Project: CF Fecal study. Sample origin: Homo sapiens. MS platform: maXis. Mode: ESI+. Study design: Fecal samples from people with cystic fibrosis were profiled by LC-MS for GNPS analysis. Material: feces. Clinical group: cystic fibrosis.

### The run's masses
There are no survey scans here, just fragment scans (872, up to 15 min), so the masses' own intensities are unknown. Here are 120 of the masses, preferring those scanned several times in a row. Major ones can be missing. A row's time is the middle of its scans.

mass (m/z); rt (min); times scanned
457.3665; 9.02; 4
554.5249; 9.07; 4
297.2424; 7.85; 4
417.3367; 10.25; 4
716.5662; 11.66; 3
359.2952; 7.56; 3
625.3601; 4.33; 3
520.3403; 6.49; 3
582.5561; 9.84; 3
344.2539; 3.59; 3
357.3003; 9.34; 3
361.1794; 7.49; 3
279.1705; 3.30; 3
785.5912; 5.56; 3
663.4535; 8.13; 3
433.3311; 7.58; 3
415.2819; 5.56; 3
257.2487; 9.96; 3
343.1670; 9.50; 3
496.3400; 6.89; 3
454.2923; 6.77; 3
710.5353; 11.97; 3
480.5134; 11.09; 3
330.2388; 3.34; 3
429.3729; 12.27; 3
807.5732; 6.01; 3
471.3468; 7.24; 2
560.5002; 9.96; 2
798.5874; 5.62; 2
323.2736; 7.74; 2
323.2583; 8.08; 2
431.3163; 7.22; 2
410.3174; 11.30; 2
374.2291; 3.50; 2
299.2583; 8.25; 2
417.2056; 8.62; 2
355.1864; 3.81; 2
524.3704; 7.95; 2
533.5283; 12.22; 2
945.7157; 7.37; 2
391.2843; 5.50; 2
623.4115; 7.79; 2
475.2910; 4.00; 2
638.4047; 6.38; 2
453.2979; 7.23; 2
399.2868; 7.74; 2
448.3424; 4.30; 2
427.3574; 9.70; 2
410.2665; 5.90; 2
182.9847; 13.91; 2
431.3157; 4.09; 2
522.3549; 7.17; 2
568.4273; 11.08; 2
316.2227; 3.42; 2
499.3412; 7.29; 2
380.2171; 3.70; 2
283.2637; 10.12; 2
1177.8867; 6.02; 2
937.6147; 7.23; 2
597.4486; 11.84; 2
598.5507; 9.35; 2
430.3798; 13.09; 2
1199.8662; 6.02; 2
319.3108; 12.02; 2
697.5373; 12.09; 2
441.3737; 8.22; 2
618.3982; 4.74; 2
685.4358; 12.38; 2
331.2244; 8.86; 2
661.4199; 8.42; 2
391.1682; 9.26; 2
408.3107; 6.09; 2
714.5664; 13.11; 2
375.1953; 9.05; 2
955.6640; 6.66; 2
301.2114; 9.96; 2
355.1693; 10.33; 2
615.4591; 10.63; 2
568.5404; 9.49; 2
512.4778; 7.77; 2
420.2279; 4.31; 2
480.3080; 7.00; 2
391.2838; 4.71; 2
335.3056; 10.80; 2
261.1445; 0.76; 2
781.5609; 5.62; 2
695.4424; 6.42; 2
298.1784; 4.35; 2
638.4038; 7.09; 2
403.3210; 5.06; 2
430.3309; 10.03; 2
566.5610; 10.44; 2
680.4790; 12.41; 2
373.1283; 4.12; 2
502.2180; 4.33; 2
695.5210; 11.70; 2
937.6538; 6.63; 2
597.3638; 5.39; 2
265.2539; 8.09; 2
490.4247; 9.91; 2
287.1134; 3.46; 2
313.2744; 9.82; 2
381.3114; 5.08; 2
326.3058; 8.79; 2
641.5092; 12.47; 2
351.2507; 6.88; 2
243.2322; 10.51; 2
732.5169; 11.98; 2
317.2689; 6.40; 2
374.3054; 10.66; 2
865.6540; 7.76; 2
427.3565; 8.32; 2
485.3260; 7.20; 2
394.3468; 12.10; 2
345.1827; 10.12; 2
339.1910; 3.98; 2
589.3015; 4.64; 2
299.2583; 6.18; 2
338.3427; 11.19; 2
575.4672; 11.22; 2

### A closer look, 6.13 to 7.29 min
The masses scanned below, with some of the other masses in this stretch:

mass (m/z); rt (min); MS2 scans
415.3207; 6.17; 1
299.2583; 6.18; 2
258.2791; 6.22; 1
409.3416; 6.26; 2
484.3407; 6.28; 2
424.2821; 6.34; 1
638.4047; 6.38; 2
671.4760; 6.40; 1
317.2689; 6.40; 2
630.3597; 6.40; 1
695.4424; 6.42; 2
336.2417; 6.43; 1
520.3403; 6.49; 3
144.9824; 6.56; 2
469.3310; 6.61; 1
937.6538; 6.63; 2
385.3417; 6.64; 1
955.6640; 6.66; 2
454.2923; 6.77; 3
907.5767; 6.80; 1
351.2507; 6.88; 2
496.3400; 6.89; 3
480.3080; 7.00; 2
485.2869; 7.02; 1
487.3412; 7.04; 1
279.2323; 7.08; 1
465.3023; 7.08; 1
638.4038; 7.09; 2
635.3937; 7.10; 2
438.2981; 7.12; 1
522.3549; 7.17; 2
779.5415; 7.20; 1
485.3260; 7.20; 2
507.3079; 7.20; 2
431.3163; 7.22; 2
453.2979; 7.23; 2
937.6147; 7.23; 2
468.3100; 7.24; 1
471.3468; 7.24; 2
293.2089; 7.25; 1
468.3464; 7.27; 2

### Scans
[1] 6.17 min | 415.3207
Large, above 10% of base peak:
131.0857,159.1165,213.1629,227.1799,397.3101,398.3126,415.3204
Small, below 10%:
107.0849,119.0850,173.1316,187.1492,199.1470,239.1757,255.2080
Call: Putatively trihydroxycholestanoic acid (C27H46O5, [M+H-2H2O]+): CC(CCCC(C)C1CCC2C3C(O)CC4CC(O)CCC4(C)C3CC(O)C12C)C(=O)O. Compound class: Lipids and lipid-like molecules / Steroids and steroid derivatives.
Peak formulas, by exact mass: 415.3204 C27H43O3+ precursor; 397.3101 C27H41O2+; 227.1799 C17H23+; 213.1629 C16H21+; 199.1470 C15H19+; 173.1316 C13H17+; 159.1165 C12H15+; 131.0857 C10H11+; 119.0850 C9H11+; 107.0849 C8H11+

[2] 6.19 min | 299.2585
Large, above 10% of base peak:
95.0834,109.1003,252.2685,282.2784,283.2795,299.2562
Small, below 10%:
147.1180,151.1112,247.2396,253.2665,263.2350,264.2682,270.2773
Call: Ion formula probably C18H35O3+. This scan alone may not settle the call. Some main peaks are unassigned, so the spectrum may be mixed.

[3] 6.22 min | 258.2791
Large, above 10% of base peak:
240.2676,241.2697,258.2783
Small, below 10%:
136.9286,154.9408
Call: Likely formula C16H35NO ([M+H]+, ion C16H36NO+). Estimated probability 0.73.
Peak formulas, by exact mass: 258.2783 C16H36NO+ precursor; 240.2676 C16H34N+
Ranked candidates for C16H35NO [M+H]+: 0.23 16-aminohexadecan-1-ol, NCCCCCCCCCCCCCCCCO; 0.06 1-aminohexadecan-2-ol, CCCCCCCCCCCCCCC(O)CN; 0.71 something else

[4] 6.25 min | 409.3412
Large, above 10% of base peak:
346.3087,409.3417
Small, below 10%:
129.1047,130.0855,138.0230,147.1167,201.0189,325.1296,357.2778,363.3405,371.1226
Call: Probably FA 18:2 amide of lysine, C24H44N2O3, as [M+H]+.

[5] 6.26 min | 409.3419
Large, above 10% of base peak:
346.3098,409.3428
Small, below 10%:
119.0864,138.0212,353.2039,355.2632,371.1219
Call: Composition C24H45N2O3+; not identified further. This scan alone may not settle the call.

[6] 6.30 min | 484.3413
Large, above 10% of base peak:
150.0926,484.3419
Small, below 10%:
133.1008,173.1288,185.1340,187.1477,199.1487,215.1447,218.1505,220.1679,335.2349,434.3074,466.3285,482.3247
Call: Ion formula probably C30H46NO4+.

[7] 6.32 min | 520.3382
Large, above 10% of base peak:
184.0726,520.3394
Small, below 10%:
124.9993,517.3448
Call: Probably LPC 18:2, C26H50NO7P, as [M+H]+. Estimated probability 0.78.
Peak formulas, by exact mass: 520.3394 C26H51NO7P+ precursor; 184.0726 C5H15NO4P+; 124.9993 C2H6O4P+

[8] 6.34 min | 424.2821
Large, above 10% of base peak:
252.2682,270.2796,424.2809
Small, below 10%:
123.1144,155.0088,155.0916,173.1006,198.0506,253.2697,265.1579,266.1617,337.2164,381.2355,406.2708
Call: Ion formula probably C20H43NO6P+. This scan alone may not settle the call. Estimated probability 0.87.
Peak formulas, by exact mass: 424.2809 C20H43NO6P+ precursor; 406.2708 C20H41NO5P+; 270.2796 C17H36NO+; 252.2682 C17H34N+

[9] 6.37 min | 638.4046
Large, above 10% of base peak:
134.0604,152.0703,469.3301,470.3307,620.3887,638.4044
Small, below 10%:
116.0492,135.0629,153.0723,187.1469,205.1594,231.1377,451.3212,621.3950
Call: [M+H]+ of C38H55NO7; a weak lead is CNc1ccccc1C(=O)OC1CC2(C)C(O)CC3(C)C(C(=O)CC4C5(C)CCC(O)C(C)(CO)C5CCC43C)C2CC1(C)C=O or something close to it. Estimated probability 0.52. Likely class: Prenol lipids.
Peak formulas, by exact mass: 638.4044 C38H56NO7+ precursor; 469.3301 C30H45O4+; 451.3212 C30H43O3+; 231.1377 C15H19O2+; 205.1594 C14H21O+; 187.1469 C14H19+; 152.0703 C8H10NO2+; 134.0604 C8H8NO+; 116.0492 C8H6N+
Ranked candidates for C38H55NO7 [M+H]+: 0.25 CNc1ccccc1C(=O)OC1CC2(C)C(O)CC3(C)C(C(=O)CC4C5(C)CCC(O)C(C)(CO)C5CCC43C)C2CC1(C)C=O; 0.18 CNc1ccccc1C(=O)OC1CC2(C)C(O)CC3(C)C4(C)CCC5C(C)(CO)C(O)CCC5(C)C4CC4OC43C2CC1(C)C=O; 0.57 something else

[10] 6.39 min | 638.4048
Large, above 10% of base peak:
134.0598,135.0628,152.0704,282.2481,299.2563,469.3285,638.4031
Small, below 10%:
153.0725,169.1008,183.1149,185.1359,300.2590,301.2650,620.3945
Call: Ion formula probably C38H56NO7+. Estimated probability 0.86. Likely class: Prenol lipids.
Peak formulas, by exact mass: 638.4031 C38H56NO7+ precursor; 620.3945 C38H54NO6+; 469.3285 C30H45O4+; 299.2563 C18H35O3+; 169.1008 C13H13+; 152.0704 C8H10NO2+; 134.0598 C8H8NO+

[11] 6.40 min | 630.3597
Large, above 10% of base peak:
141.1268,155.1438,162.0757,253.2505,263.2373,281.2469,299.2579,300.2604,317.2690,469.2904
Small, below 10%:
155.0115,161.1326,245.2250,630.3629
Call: By mass alone: 161.1326 C12H17+, 155.1438 C10H19O+.

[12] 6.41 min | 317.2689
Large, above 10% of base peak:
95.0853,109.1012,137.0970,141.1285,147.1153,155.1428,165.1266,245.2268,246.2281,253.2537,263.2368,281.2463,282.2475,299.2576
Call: Composition C18H37O4+; not identified further. Estimated probability 0.99.
Peak formulas, by exact mass: 299.2576 C18H35O3+; 281.2463 C18H33O2+; 263.2368 C18H31O+; 253.2537 C17H33O+; 245.2268 C18H29+; 165.1266 C11H17O+; 155.1428 C10H19O+; 109.1012 C8H13+; 95.0853 C7H11+

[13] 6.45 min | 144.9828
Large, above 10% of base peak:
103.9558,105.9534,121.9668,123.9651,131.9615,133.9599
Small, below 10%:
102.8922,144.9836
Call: Likely inorganic or metal-containing ion. Estimated probability 0.80.

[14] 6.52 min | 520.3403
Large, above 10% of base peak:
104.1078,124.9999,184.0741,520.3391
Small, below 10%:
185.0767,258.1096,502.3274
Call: [M+H]+ of LPC 18:2, C26H50NO7P (rule-based lipid annotation).
Peak formulas, by exact mass: 520.3391 C26H51NO7P+ precursor; 502.3274 C26H49NO6P+; 184.0741 C5H15NO4P+; 124.9999 C2H6O4P+; 104.1078 C5H14NO+

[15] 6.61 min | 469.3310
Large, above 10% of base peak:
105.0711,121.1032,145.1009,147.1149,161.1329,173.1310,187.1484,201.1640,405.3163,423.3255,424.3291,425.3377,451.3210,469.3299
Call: Composition C30H45O4+; not identified further. Estimated probability 0.99.
Peak formulas, by exact mass: 469.3299 C30H45O4+ precursor; 451.3210 C30H43O3+; 423.3255 C29H43O2+; 405.3163 C29H41O+; 201.1640 C15H21+; 187.1484 C14H19+; 161.1329 C12H17+; 145.1009 C11H13+

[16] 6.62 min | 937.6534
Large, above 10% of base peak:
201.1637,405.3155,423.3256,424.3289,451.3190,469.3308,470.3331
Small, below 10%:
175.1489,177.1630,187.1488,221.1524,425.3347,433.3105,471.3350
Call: Ion formula probably C60H89O8+. Estimated probability 0.70.
Peak formulas, by exact mass: 469.3308 C30H45O4+; 451.3190 C30H43O3+; 433.3105 C30H41O2+; 423.3256 C29H43O2+; 405.3155 C29H41O+; 221.1524 C14H21O2+; 201.1637 C15H21+; 187.1488 C14H19+; 177.1630 C13H21+; 175.1489 C13H19+

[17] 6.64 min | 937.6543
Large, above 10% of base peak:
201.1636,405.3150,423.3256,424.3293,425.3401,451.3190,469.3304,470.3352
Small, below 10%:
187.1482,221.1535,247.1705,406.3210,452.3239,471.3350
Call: Ion formula probably C60H89O8+. Estimated probability 0.70.
Peak formulas, by exact mass: 469.3304 C30H45O4+; 451.3190 C30H43O3+; 425.3401 C29H45O2+; 423.3256 C29H43O2+; 405.3150 C29H41O+; 247.1705 C16H23O2+; 221.1535 C14H21O2+; 201.1636 C15H21+; 187.1482 C14H19+

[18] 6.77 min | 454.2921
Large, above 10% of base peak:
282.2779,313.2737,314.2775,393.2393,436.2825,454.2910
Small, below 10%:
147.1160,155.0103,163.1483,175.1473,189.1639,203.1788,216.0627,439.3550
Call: lysophosphatidylethanolamine; LPE 16:0; C21H44NO7P; [M+H]+.
Peak formulas, by exact mass: 454.2910 C21H45NO7P+ precursor; 436.2825 C21H43NO6P+; 393.2393 C19H38O6P+; 313.2737 C19H37O3+; 282.2779 C18H36NO+; 216.0627 C5H15NO6P+; 203.1788 C15H23+; 189.1639 C14H21+; 175.1473 C13H19+; 163.1483 C12H19+; 155.0103 C3H8O5P+; 147.1160 C11H15+

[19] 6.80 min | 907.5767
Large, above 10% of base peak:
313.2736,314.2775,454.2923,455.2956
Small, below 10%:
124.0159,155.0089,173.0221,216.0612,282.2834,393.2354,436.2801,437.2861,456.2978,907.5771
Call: Comes out with scan 18, and the two masses fit one molecule, C21H44NO7P, as [M+H]+ there and [2M+H]+ here. That would make the ion C42H89N2O14P2+.
Peak formulas, by exact mass: 907.5771 C42H89N2O14P2+ precursor; 436.2801 C21H43NO6P+; 313.2736 C19H37O3+; 155.0089 C5H3N2O4+

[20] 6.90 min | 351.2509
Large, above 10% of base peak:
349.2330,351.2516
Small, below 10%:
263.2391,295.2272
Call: Ion formula probably C19H36NaO4+.

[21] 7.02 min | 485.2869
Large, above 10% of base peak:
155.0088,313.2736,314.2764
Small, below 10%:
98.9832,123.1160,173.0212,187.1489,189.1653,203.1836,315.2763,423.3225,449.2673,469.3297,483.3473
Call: A weak lead: LPG 16:0, C22H45O9P, [M+H]+. This ion alone may not settle the call. Estimated probability 0.61.
Peak formulas, by exact mass: 449.2673 C22H42O7P+; 313.2736 C19H37O3+; 98.9832 H4O4P+

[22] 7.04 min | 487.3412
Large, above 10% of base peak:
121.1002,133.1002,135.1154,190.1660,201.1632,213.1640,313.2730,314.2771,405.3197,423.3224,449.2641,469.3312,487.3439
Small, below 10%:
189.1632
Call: Composition C30H47O5+; not identified further. Estimated probability 0.98.
Peak formulas, by exact mass: 487.3439 C30H47O5+ precursor; 469.3312 C30H45O4+; 313.2730 C19H37O3+; 213.1640 C16H21+; 201.1632 C15H21+; 189.1632 C14H21+; 133.1002 C10H13+; 121.1002 C9H13+

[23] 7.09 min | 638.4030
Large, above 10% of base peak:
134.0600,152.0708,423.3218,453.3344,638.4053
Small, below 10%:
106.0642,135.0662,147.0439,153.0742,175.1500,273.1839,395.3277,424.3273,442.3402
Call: [M+H]+ of C38H55NO7; a weak lead is CNc1ccccc1C(=O)OC1CC2(C)C(O)CC3(C)C(C(=O)CC4C5(C)CCC(O)C(C)(CO)C5CCC43C)C2CC1(C)C=O or something close to it. Estimated probability 0.52. Likely class: Prenol lipids. This scan alone may not settle the call.
Peak formulas, by exact mass: 638.4053 C38H56NO7+ precursor; 453.3344 C30H45O3+; 424.3273 C21H46NO7+; 273.1839 C18H25O2+; 152.0708 C8H10NO2+; 147.0439 C9H7O2+; 134.0600 C8H8NO+; 106.0642 C7H8N+
Ranked candidates for C38H55NO7 [M+H]+: 0.40 CNc1ccccc1C(=O)OC1CC2(C)C(O)CC3(C)C(C(=O)CC4C5(C)CCC(O)C(C)(CO)C5CCC43C)C2CC1(C)C=O; 0.16 CNc1ccccc1C(=O)OC1CC2(C)C(O)CC3(C)C4(C)CCC5C(C)(CO)C(O)CCC5(C)C4CC4OC43C2CC1(C)C=O; 0.44 something else

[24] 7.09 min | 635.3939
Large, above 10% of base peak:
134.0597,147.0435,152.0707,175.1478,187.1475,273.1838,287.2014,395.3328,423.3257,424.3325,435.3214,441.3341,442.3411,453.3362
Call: Likely formula C39H54O7 ([M+H]+, ion C39H55O7+). Estimated probability 0.73.
Peak formulas, by exact mass: 453.3362 C30H45O3+; 442.3411 C29H46O3+•; 441.3341 C29H45O3+; 424.3325 C29H44O2+•; 423.3257 C29H43O2+; 395.3328 C28H43O+; 287.2014 C19H27O2+; 273.1838 C18H25O2+; 187.1475 C14H19+; 175.1478 C13H19+; 147.0435 C9H7O2+

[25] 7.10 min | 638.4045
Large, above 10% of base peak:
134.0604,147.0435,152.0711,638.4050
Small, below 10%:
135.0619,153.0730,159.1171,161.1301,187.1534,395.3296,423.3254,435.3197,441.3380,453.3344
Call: [M+H]+ of C38H55NO7; a weak lead is CNc1ccccc1C(=O)OC1CC2(C)C(O)CC3(C)C(C(=O)CC4C5(C)CCC(O)C(C)(CO)C5CCC43C)C2CC1(C)C=O or something close to it. Estimated probability 0.52. Likely class: Prenol lipids.
Peak formulas, by exact mass: 638.4050 C38H56NO7+ precursor; 453.3344 C30H45O3+; 441.3380 C29H45O3+; 423.3254 C29H43O2+; 395.3296 C28H43O+; 159.1171 C12H15+; 152.0711 C8H10NO2+; 147.0435 C9H7O2+; 134.0604 C8H8NO+
Ranked candidates for C38H55NO7 [M+H]+: 0.30 CNc1ccccc1C(=O)OC1CC2(C)C(O)CC3(C)C(C(=O)CC4C5(C)CCC(O)C(C)(CO)C5CCC43C)C2CC1(C)C=O; 0.18 CNc1ccccc1C(=O)OC1CC2(C)C(O)CC3(C)C4(C)CCC5C(C)(CO)C(O)CCC5(C)C4CC4OC43C2CC1(C)C=O; 0.52 something else

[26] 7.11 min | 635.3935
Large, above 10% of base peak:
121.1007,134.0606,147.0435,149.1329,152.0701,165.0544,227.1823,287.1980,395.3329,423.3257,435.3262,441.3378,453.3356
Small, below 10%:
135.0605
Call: Likely formula C39H54O7 ([M+H]+, ion C39H55O7+). Some main peaks are unassigned, so the spectrum may be mixed.

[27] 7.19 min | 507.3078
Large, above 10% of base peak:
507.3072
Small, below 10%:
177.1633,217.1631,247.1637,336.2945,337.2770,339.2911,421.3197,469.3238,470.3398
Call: Composition C30H44NaO5+; not identified further. This ion alone may not settle the call.

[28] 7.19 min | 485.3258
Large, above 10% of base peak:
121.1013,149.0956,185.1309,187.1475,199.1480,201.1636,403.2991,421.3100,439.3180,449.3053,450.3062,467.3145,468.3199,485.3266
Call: Likely formula C30H44O5 ([M+H]+, ion C30H45O5+). Estimated probability 0.82.
Peak formulas, by exact mass: 485.3266 C30H45O5+ precursor; 467.3145 C30H43O4+; 449.3053 C30H41O3+; 439.3180 C29H43O3+; 421.3100 C29H41O2+; 403.2991 C29H39O+; 201.1636 C15H21+; 199.1480 C15H19+; 187.1475 C14H19+; 149.0956 C10H13O+; 121.1013 C9H13+
Ranked candidates for C30H44O5 [M+H]+: 0.10 Propapyriogenin A2, CC1(C)CC2C3=CC(O)C4C5(C)CCC(=O)C(C)(C)C5CCC4(C)C3(C)CCC2(C(=O)O)CC1=O; 0.04 C=C(C)C1CCC2(C(=O)O)CCC3(C(=O)O)C(CCC4C5(C)CCC(=O)C(C)(C)C5CCC43C)C12; 0.86 something else

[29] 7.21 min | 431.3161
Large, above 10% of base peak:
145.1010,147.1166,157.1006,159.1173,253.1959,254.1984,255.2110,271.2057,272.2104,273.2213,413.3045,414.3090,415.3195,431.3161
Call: Composition C27H43O4+; not identified further. Estimated probability 0.97. Likely class: Steroids and steroid derivatives. This scan alone may not settle the call.
Peak formulas, by exact mass: 431.3161 C27H43O4+ precursor; 413.3045 C27H41O3+; 273.2213 C19H29O+; 271.2057 C19H27O+; 255.2110 C19H27+; 253.1959 C19H25+; 159.1173 C12H15+; 157.1006 C12H13+; 147.1166 C11H15+; 145.1010 C11H13+

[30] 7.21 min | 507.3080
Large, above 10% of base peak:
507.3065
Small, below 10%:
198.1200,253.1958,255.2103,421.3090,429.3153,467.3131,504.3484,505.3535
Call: Comes out with scan 28, and the two masses fit one molecule, C30H44O5, as [M+H]+ there and [M+Na]+ here. The ion is then C30H44NaO5+.

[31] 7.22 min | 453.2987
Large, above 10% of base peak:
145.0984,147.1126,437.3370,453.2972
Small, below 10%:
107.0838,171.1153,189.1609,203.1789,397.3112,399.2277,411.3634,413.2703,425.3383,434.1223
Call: Composition C27H42NaO4+; not identified further. This ion alone may not settle the call.

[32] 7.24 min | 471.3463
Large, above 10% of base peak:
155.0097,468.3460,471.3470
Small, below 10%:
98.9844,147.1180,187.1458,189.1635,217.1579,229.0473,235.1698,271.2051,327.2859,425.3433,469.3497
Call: Composition C30H47O4+; not identified further.

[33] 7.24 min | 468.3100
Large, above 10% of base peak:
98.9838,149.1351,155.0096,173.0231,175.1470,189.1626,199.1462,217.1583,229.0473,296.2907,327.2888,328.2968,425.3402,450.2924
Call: [M+H]+ of LPE 17:0, C22H46NO7P (rule-based lipid annotation).
Peak formulas, by exact mass: 327.2888 C20H39O3+; 229.0473 C6H14O7P+; 217.1583 C15H21O+; 189.1626 C14H21+; 175.1470 C13H19+; 155.0096 C3H8O5P+; 98.9838 H4O4P+

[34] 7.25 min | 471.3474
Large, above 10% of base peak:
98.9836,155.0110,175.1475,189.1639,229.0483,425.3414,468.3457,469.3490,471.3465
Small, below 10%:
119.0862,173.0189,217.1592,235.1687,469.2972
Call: Composition C30H47O4+; not identified further.

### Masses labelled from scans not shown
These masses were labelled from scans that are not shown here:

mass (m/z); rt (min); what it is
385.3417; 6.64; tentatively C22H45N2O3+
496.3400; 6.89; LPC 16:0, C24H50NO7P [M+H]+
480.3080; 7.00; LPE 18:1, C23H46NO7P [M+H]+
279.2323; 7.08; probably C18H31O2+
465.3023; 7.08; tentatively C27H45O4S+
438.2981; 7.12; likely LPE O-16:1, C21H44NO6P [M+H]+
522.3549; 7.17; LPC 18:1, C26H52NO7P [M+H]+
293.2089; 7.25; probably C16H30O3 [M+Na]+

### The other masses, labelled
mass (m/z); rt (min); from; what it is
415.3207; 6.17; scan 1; putatively trihydroxycholestanoic acid, C27H46O5 [M+H-2H2O]+
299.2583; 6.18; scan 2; tentatively C18H35O3+ (the spectrum may be mixed)
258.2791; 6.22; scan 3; probably C16H35NO [M+H]+
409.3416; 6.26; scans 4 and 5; likely FA 18:2 amide of lysine, C24H44N2O3 [M+H]+
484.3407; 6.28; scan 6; tentatively C30H46NO4+
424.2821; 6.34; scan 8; tentatively C20H43NO6P+
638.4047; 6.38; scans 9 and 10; tentatively CNc1ccccc1C(=O)OC1CC2(C)C(O)CC3(C)C(C(=O)CC4C5(C)CCC(O)C(C)(CO)C5CCC43C)C2CC1(C)C=O or an isomer, C38H55NO7 [M+H]+
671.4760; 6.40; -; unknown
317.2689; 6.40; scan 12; C18H37O4+
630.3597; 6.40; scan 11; unknown
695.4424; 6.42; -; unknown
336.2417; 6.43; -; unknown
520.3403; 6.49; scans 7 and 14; likely LPC 18:2, C26H50NO7P [M+H]+
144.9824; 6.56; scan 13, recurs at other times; probably an inorganic or metal-containing ion (perhaps background, or a peak's tail)
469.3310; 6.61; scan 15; C30H45O4+
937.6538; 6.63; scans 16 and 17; tentatively C60H89O8+
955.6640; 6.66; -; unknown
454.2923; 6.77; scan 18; LPE 16:0, C21H44NO7P [M+H]+
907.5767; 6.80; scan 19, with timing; probably [2M+H]+ of the molecule that gives 454.2923 (LPE 16:0)
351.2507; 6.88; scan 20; tentatively C19H36NaO4+
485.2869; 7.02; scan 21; tentatively LPG 16:0, C22H45O9P [M+H]+
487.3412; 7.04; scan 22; C30H47O5+
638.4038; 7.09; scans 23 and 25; tentatively CNc1ccccc1C(=O)OC1CC2(C)C(O)CC3(C)C(C(=O)CC4C5(C)CCC(O)C(C)(CO)C5CCC43C)C2CC1(C)C=O or an isomer, C38H55NO7 [M+H]+
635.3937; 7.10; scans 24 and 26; probably C39H54O7 [M+H]+
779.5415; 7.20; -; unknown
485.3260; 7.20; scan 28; probably C30H44O5 [M+H]+
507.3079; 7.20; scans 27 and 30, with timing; probably [M+Na]+ of the molecule that gives 485.3260 (C30H44O5)
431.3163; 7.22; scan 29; probably C27H43O4+
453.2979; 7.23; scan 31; probably C27H42NaO4+
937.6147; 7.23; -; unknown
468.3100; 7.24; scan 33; LPE 17:0, C22H46NO7P [M+H]+
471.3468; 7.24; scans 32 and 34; probably C30H47O4+
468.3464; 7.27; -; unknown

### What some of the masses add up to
- At 6.77 min, 2 masses probably come from one molecule, LPE 16:0 (C21H44NO7P): 454.2923 [M+H]+ and 907.5767 [2M+H]+.
- At 7.20 min, 2 masses probably come from one molecule, C30H44O5: 485.3260 [M+H]+ and 507.3079 [M+Na]+.